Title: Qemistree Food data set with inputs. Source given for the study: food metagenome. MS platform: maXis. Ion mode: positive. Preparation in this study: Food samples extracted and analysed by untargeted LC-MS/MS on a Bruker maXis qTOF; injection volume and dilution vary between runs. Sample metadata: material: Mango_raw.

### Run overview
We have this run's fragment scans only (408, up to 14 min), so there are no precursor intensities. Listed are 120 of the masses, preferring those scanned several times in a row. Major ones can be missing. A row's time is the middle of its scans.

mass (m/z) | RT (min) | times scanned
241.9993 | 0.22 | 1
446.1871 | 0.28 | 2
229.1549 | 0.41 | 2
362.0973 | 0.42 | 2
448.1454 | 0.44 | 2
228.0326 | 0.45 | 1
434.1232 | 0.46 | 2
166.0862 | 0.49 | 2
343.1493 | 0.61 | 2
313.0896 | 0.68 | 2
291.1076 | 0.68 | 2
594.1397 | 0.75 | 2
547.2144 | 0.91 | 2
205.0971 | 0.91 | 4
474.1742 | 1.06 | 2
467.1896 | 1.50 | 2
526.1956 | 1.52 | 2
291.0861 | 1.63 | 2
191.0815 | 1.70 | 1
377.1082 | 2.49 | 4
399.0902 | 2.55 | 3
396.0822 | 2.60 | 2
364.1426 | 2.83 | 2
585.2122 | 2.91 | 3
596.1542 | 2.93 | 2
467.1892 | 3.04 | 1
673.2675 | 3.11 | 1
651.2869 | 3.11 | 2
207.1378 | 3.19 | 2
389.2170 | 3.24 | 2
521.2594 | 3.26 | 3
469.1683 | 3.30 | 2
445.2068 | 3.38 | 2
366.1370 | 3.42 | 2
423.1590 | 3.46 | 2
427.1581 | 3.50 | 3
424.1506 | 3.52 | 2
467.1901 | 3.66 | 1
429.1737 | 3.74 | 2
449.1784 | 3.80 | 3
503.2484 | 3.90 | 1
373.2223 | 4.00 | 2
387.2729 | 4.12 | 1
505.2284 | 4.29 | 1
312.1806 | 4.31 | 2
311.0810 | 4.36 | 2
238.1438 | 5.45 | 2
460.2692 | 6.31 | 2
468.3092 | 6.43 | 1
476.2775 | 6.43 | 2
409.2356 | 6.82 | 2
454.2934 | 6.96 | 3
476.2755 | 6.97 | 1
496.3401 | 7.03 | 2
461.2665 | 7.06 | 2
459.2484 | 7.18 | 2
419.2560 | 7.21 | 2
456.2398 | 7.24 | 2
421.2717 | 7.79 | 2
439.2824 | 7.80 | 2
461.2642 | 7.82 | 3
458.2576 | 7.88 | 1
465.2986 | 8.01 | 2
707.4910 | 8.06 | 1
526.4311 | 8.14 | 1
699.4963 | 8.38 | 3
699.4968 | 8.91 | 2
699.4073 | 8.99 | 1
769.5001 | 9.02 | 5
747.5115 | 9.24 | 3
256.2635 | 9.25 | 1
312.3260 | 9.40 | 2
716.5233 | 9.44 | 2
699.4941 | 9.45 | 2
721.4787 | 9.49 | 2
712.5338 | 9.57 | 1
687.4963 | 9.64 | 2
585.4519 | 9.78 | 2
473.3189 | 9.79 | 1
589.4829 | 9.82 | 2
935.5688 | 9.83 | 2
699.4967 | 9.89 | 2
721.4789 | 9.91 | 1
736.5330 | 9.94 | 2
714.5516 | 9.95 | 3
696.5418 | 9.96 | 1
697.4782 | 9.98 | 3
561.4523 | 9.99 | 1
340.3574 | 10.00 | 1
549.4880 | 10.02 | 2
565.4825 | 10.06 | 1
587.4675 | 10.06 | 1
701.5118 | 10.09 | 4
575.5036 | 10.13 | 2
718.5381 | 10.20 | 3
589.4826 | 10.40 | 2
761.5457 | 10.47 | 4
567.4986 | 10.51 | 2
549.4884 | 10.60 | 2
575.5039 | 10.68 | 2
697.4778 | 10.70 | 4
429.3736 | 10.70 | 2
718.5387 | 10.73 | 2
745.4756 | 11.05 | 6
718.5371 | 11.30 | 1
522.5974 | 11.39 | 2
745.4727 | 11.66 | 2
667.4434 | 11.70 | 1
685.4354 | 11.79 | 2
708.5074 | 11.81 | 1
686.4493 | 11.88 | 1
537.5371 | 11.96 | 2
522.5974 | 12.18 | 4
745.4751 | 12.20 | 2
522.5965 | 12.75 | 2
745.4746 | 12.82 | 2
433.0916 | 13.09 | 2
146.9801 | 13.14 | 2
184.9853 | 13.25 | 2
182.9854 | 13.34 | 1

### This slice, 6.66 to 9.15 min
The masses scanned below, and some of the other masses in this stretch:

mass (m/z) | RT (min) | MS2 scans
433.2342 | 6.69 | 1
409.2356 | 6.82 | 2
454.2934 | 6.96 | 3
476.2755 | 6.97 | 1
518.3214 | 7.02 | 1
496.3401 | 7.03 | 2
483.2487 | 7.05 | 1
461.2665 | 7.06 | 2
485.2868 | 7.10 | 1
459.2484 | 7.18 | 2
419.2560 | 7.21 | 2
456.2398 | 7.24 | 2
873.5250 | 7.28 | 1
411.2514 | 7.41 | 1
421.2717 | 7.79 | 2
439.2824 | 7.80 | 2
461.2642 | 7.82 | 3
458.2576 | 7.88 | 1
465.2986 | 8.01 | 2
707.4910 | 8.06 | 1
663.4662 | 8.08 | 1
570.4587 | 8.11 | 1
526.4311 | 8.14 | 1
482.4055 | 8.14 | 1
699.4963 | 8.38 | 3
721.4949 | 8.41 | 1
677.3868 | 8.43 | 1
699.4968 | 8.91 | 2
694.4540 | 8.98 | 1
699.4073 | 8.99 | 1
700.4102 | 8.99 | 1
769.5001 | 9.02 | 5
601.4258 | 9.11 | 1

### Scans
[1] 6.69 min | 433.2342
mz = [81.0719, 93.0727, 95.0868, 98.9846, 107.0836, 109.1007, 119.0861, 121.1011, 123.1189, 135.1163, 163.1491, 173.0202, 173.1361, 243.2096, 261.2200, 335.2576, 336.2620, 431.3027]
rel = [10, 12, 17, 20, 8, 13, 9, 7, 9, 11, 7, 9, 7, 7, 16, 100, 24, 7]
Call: C21H38O7P+; most likely C21H37O7P as [M+H]+. No structure assigned. Class: Glycerophospholipids.
Fragment ions: 98.9846: H4O4P+; 109.1007: C8H13+; 119.0861: C9H11+; 121.1011: C9H13+; 135.1163: C10H15+; 163.1491: C12H19+; 173.0202: C3H10O6P+; 335.2576: C21H35O3+ loss of H3PO4

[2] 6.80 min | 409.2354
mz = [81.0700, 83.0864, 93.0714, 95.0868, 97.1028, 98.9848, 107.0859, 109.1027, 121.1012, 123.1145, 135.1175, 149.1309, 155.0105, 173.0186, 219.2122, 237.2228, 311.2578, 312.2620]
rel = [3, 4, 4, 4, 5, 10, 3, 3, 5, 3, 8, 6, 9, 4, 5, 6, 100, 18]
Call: Neutral losses: H3PO4 to 311.2578. Fragments with one fitting formula: 121.1012 C9H13+. Candidate ion formulas, none certain: C19H38O7P+, score 0.37. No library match.

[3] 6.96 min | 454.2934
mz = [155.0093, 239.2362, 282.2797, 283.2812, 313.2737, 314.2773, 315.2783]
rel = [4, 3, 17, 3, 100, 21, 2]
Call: lysophosphatidylethanolamine; LPE 16:0; C21H44NO7P; [M+H]+.
Fragment ions: 282.2797: C18H36NO+ loss of C3H9O6P; 313.2737: C19H37O3+ loss of C2H8NO4P

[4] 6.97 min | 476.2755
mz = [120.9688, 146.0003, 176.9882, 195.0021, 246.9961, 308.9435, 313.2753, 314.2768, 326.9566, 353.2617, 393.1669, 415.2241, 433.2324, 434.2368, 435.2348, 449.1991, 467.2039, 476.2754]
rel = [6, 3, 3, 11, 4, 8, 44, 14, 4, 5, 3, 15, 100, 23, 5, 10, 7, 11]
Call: Elutes with scan 3, and the two masses fit one molecule, C21H44NO7P, as [M+H]+ there and [M+Na]+ here. A weak lead: LPE 16:0, C21H44NO7P, [M+Na]+.
Fragment ions: 120.9688: C2H2O4P+; 195.0021: C3H9NaO6P+; 433.2324: C19H39NaO7P+ loss of C2H5N; 476.2754: C21H44NNaO7P+ (precursor)

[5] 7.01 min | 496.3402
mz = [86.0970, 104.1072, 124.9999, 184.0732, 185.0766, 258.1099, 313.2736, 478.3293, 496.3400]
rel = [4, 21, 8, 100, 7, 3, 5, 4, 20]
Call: lysophosphatidylcholine; LPC 16:0; C24H50NO7P; [M+H]+.
Fragment ions: 86.0970: C5H12N+; 104.1072: C5H14NO+; 124.9999: C2H6O4P+; 184.0732: C5H15NO4P+; 313.2736: C19H37O3+ loss of C5H14NO4P; 496.3400: C24H51NO7P+ (precursor)

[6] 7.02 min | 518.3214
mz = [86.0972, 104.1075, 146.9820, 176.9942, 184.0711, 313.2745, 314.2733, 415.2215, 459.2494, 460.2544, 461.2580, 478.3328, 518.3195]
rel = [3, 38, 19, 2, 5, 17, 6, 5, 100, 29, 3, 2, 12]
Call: Comes out with scan 5, and the two masses fit one molecule, C24H50NO7P, as [M+H]+ there and [M+Na]+ here. [M+Na]+ of C24H50NO7P. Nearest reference: LPC 16:0; the fit is partial.
Fragment ions: 86.0972: C5H12N+; 104.1075: C5H14NO+; 146.9820: C2H5NaO4P+; 313.2745: C19H37O3+; 415.2215: C19H37NaO6P+ loss of C5H13NO; 459.2494: C21H41NaO7P+ loss of C3H9N; 518.3195: C24H50NNaO7P+ (precursor)

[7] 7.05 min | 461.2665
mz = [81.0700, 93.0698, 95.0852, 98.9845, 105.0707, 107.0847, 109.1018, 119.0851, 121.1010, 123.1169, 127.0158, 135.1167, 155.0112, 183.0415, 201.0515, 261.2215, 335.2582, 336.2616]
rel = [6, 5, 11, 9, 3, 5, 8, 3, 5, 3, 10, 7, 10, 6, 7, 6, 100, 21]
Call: C23H42O7P+; most likely C23H41O7P as [M+H]+. No structure assigned. Class: Glycerophospholipids.
Possible structures for C23H41O7P [M+H]+ (probability): CCC=CCC=CCC=CCCCCCCCC(=O)OCC(O)COP(=O)(O)OCC, p=44%; CCC=CCC=CCC=CCCCCCCCC(=O)OC(CO)COP(=O)(O)OCC (in silico), p=4%; not listed, p=52%
Fragment ions: 81.0700: C6H9+; 93.0698: C7H9+; 95.0852: C7H11+; 98.9845: H4O4P+; 107.0847: C8H11+; 109.1018: C8H13+; 121.1010: C9H13+; 127.0158: C2H8O4P+; 135.1167: C10H15+; 155.0112: C3H8O5P+; 183.0415: C5H12O5P+; 201.0515: C5H14O6P+; 261.2215: C18H29O+; 335.2582: C21H35O3+ loss of C2H7O4P

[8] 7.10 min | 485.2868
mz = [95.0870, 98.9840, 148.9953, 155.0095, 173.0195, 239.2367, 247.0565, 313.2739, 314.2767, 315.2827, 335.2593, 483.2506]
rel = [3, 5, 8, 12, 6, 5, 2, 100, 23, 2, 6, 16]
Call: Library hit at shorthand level: LPG 16:0 | C22H45O9P | [M+H]+.
Fragment ions: 155.0095: C3H8O5P+; 239.2367: C16H31O+; 313.2739: C19H37O3+ loss of C3H9O6P

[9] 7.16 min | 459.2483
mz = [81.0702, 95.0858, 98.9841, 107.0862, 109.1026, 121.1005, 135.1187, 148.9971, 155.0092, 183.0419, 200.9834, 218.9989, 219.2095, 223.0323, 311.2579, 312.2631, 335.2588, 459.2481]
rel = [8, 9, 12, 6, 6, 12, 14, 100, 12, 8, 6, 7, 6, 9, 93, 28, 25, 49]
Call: C21H41NaO7P+; most likely C21H41O7P as [M+Na]+. No structure assigned.
Possible structures for C21H41O7P [M+Na]+ (probability): CCCCCCC=CCCCCCCCC(=O)OCC(O)COP(=O)(O)OCC (in silico), p=13%; CCCCCCC=CCCCCCCCC(=O)OCC(O)COP(=O)(OC)OC (in silico), p=6%; not listed, p=81%
Fragment ions: 81.0702: C6H9+; 95.0858: C7H11+; 107.0862: C8H11+; 121.1005: C9H13+; 148.9971: C2H7NaO4P+; 311.2579: C19H35O3+ loss of C2H6NaO4P; 459.2481: C21H41NaO7P+ (precursor)

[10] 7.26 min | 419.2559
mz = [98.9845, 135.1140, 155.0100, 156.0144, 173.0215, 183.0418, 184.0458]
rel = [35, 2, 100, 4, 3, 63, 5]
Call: Elutes with scan 9, and the two masses fit one molecule, C21H41O7P, as [M+Na]+ there and [M+H-H2O]+ here. So this ion is probably C21H40O6P+.
Fragment ions: 98.9845: H4O4P+; 155.0100: C3H8O5P+; 183.0418: C5H12O5P+

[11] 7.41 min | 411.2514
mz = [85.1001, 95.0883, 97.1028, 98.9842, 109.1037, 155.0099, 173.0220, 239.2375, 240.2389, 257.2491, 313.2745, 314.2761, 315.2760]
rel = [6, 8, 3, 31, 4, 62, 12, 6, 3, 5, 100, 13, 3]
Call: Probably LPA 16:0, C19H39O7P, as [M+H]+.
Fragment ions: 98.9842: H4O4P+; 155.0099: C3H8O5P+; 239.2375: C16H31O+ loss of C3H9O6P; 313.2745: C19H37O3+ loss of H3PO4

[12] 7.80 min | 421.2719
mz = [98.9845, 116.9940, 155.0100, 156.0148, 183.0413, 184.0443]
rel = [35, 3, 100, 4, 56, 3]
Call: Best ion formula, uncertain: C21H42O6P+.
Fragment ions: 98.9845: H4O4P+; 155.0100: C3H8O5P+; 183.0413: C5H12O5P+

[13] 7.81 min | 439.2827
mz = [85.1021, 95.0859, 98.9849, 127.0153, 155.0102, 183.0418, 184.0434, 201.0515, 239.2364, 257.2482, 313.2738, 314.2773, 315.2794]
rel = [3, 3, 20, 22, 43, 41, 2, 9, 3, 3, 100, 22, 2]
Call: [M+H]+ of C21H43O7P; a weak lead is CCCCCCCCCCCCCCCC(=O)OCC(O)COP(=O)(O)OCC or something close to it. Class: Glycerophospholipids.
Fragment ions: 98.9849: H4O4P+; 127.0153: C2H8O4P+; 155.0102: C3H8O5P+; 183.0418: C5H12O5P+; 201.0515: C5H14O6P+; 313.2738: C19H37O3+ loss of C2H7O4P

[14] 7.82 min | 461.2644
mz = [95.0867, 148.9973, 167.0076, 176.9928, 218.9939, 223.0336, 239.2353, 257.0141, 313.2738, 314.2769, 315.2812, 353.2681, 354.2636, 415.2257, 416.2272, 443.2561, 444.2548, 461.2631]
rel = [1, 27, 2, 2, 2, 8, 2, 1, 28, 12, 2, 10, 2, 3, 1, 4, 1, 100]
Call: Comes out with scan 13, and together they fit one molecule, C21H43O7P, as [M+H]+ there and [M+Na]+ here. [M+Na]+ of C21H43O7P; a weak lead is CCCCCCCCCCCCCCCC(=O)OCC(O)COP(=O)(O)OCC or something close to it.
Fragment ions: 148.9973: C2H7NaO4P+; 167.0076: C2H9NaO5P+; 176.9928: C3H7NaO5P+; 223.0336: C5H13NaO6P+; 313.2738: C19H37O3+ loss of C2H6NaO4P; 353.2681: C21H37O4+; 461.2631: C21H43NaO7P+ (precursor)

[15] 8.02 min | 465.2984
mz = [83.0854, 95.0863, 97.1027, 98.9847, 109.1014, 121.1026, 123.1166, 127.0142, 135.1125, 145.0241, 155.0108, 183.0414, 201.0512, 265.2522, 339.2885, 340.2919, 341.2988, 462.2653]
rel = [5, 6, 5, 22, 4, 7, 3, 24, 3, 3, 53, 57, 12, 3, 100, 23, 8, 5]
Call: C23H46O7P+; most likely C23H45O7P as [M+H]+. No structure assigned.
Possible structures for C23H45O7P [M+H]+ (probability): CCCCCCCCC=CCCCCCCCC(=O)OCC(O)COP(=O)(O)OCC, p=48%; CCCCCCCCC=CCCCCCCCC(=O)OCC(O)COP(=O)(OC)OC, p=19%; not listed, p=33%
Fragment ions: 83.0854: C6H11+; 95.0863: C7H11+; 98.9847: H4O4P+; 109.1014: C8H13+; 155.0108: C3H8O5P+; 183.0414: C5H12O5P+; 339.2885: C21H39O3+ loss of C2H7O4P

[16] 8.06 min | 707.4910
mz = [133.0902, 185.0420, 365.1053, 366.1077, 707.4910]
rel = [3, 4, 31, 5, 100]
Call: Best ion formula, uncertain: C35H72NaO12+. Another ion of the same compound would help confirm this.

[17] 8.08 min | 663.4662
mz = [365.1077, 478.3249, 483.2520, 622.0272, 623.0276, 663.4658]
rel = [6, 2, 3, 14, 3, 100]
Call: Best ion formula, uncertain: C33H68NaO11+. Another ion of the same compound would help confirm this.

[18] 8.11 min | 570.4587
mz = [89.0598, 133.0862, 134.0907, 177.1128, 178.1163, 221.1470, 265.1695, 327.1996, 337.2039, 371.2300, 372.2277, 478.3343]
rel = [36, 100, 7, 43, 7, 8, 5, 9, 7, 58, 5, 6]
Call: C29H64NO9+; most likely C29H60O9 as [M+NH4]+. No structure assigned. This scan alone may not settle the call.
Possible structures for C29H60O9 [M+NH4]+ (probability): CCCCCCCCCCCC(C)OCCOCCOCCOCCOCCOCCOCCOCCO, p=19%; CCCCCCCCCCCCCOCCOCCOCCOCCOCCOCCOCCOCCO, p=5%; not listed, p=76%
Fragment ions: 89.0598: C4H9O2+; 133.0862: C6H13O3+; 177.1128: C8H17O4+

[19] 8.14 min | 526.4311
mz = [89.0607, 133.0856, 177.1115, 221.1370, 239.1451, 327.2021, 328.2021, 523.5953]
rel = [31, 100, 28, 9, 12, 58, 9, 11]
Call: C27H60NO8+; most likely C27H56O8 as [M+NH4]+. No structure assigned. Class: Organooxygen compounds.
Possible structures for C27H56O8 [M+NH4]+ (probability): CCCCCCCCCCCCCOCCOCCOCCOCCOCCOCCOCCO, p=19%; CCCCCCCCCCCC(C)OCCOCCOCCOCCOCCOCCOCCO (in silico), p=10%; not listed, p=71%
Fragment ions: 327.2021: C14H31O8+ loss of C13H29N

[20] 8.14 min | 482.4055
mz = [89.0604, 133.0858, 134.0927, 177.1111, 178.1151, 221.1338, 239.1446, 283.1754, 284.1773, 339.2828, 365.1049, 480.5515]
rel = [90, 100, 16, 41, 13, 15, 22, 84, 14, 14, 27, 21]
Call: C25H56NO7+; most likely C25H52O7 as [M+NH4]+. No structure assigned. This scan alone may not settle the call.
Possible structures for C25H52O7 [M+NH4]+ (probability): CCCCCCCCCCCCCOCCOCCOCCOCCOCCOCCO, p=19%; CCCCCCCCCCCC(C)OCCOCCOCCOCCOCCOCCO (in silico), p=6%; not listed, p=75%
Fragment ions: 283.1754: C12H27O7+ loss of C13H29N

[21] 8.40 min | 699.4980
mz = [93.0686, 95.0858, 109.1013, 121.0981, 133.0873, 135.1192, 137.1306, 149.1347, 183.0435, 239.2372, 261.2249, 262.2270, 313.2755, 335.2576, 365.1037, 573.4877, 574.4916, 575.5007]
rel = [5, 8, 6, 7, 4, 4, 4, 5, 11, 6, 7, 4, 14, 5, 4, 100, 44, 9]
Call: Fragments with one fitting formula: 109.1013 C8H13+, 95.0858 C7H11+. No confident formula. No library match.

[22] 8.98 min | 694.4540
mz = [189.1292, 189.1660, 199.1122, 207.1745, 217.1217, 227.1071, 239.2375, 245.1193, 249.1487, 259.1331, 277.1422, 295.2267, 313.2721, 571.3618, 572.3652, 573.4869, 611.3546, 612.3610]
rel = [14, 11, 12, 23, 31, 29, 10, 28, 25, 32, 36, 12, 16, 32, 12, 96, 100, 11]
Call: Best ion formula, uncertain: C38H64NO10+. Another ion of the same compound would help confirm this.

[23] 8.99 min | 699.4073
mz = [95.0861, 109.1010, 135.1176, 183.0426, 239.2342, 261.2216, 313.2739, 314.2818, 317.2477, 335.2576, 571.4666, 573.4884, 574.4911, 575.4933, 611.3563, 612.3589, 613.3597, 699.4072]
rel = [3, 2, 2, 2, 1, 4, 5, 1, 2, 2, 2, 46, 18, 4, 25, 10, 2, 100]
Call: Best ion formula, uncertain: C38H60NaO10+.

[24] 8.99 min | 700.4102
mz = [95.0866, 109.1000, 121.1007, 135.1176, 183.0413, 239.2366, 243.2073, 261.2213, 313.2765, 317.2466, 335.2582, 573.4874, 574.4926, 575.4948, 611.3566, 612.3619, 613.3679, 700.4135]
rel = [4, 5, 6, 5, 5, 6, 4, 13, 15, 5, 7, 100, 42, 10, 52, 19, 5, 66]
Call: Best ion formula, uncertain: C38H60NaO10+. The selected precursor is its M+1 isotope peak.

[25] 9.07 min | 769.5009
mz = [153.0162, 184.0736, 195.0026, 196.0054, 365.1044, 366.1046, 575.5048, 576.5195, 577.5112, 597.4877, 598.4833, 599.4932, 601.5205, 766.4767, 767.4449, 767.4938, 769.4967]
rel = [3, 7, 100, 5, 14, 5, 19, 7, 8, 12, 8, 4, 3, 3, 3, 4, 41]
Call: C40H75NaO10P+; most likely C40H75O10P as [M+Na]+. No structure assigned.
Fragment ions: 195.0026: C3H9NaO6P+; 575.5048: C37H67O4+ loss of C3H8NaO6P

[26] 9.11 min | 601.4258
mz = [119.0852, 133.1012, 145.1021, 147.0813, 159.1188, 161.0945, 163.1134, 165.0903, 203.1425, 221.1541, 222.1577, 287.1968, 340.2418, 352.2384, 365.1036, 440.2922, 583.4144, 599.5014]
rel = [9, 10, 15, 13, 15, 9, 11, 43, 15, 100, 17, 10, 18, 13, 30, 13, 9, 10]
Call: The ion is C40H57O4+. This scan alone may not settle the call.
Fragment ions: 119.0852: C9H11+; 133.1012: C10H13+; 145.1021: C11H13+; 147.0813: C10H11O+; 165.0903: C10H13O2+; 203.1425: C14H19O+; 221.1541: C14H21O2+; 352.2384: C24H32O2+•; 440.2922: C28H40O4+•; 583.4144: C40H55O3+ loss of H2O

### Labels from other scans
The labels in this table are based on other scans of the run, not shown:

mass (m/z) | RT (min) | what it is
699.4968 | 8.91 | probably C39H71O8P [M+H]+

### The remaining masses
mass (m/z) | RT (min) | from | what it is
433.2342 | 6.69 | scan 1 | probably C21H37O7P [M+H]+
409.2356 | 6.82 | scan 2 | unlabelled
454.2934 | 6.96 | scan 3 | LPE 16:0, C21H44NO7P [M+H]+
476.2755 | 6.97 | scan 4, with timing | probably [M+Na]+ of the molecule that gives 454.2934 (LPE 16:0)
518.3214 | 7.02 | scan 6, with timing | probably [M+Na]+ of the molecule that gives 496.3401 (LPC 16:0)
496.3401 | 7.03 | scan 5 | LPC 16:0, C24H50NO7P [M+H]+
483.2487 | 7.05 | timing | probably [M+Na]+ of the molecule that gives 461.2665 (C23H41O7P)
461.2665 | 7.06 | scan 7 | probably C23H41O7P [M+H]+
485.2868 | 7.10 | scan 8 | putatively LPG 16:0, C22H45O9P [M+H]+
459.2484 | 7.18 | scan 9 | probably C21H41O7P [M+Na]+
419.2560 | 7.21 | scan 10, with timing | probably [M+H-H2O]+ of the molecule that gives 459.2484 (C21H41O7P)
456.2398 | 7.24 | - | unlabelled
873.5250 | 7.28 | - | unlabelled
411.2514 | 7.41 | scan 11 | likely LPA 16:0, C19H39O7P [M+H]+
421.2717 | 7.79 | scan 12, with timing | probably [M+H-H2O]+ of the molecule that gives 439.2824 (tentatively CCCCCCCCCCCCCCCC(=O)OCC(O)COP(=O)(O)OCC or an isomer)
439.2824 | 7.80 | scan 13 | tentatively CCCCCCCCCCCCCCCC(=O)OCC(O)COP(=O)(O)OCC or an isomer, C21H43O7P [M+H]+
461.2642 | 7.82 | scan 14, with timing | probably [M+Na]+ of the molecule that gives 439.2824 (tentatively CCCCCCCCCCCCCCCC(=O)OCC(O)COP(=O)(O)OCC or an isomer)
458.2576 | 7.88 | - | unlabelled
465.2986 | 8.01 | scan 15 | probably C23H45O7P [M+H]+
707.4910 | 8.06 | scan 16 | tentatively C35H72NaO12+
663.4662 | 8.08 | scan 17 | tentatively C33H68NaO11+
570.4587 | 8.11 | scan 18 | probably C29H60O9 [M+NH4]+
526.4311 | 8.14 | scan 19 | probably C27H56O8 [M+NH4]+
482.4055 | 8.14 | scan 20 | probably C25H52O7 [M+NH4]+
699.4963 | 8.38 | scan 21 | unlabelled
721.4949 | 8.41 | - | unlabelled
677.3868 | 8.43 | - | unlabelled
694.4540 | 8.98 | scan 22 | tentatively C38H64NO10+
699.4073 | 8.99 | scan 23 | tentatively C38H60NaO10+
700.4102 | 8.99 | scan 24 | perhaps an isotope peak of C38H60NaO10+
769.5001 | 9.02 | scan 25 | probably C40H75O10P [M+Na]+
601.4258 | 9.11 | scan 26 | probably C40H57O4+

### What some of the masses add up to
- At 6.96 min, 2 masses probably come from one molecule, LPE 16:0 (C21H44NO7P): 454.2934 [M+H]+ and 476.2755 [M+Na]+.
- At 7.03 min, 2 masses probably come from one molecule, LPC 16:0 (C24H50NO7P): 496.3401 [M+H]+ and 518.3214 [M+Na]+.
- At 7.06 min, 2 masses probably come from one molecule, C23H41O7P: 461.2665 [M+H]+ and 483.2487 [M+Na]+.
- At 7.18 min, 2 masses probably come from one molecule, C21H41O7P: 459.2484 [M+Na]+ and 419.2560 [M+H-H2O]+.
- At 7.80 min, 3 masses probably come from one molecule, tentatively CCCCCCCCCCCCCCCC(=O)OCC(O)COP(=O)(O)OCC or an isomer (C21H43O7P): 439.2824 [M+H]+, 461.2642 [M+Na]+ and 421.2717 [M+H-H2O]+.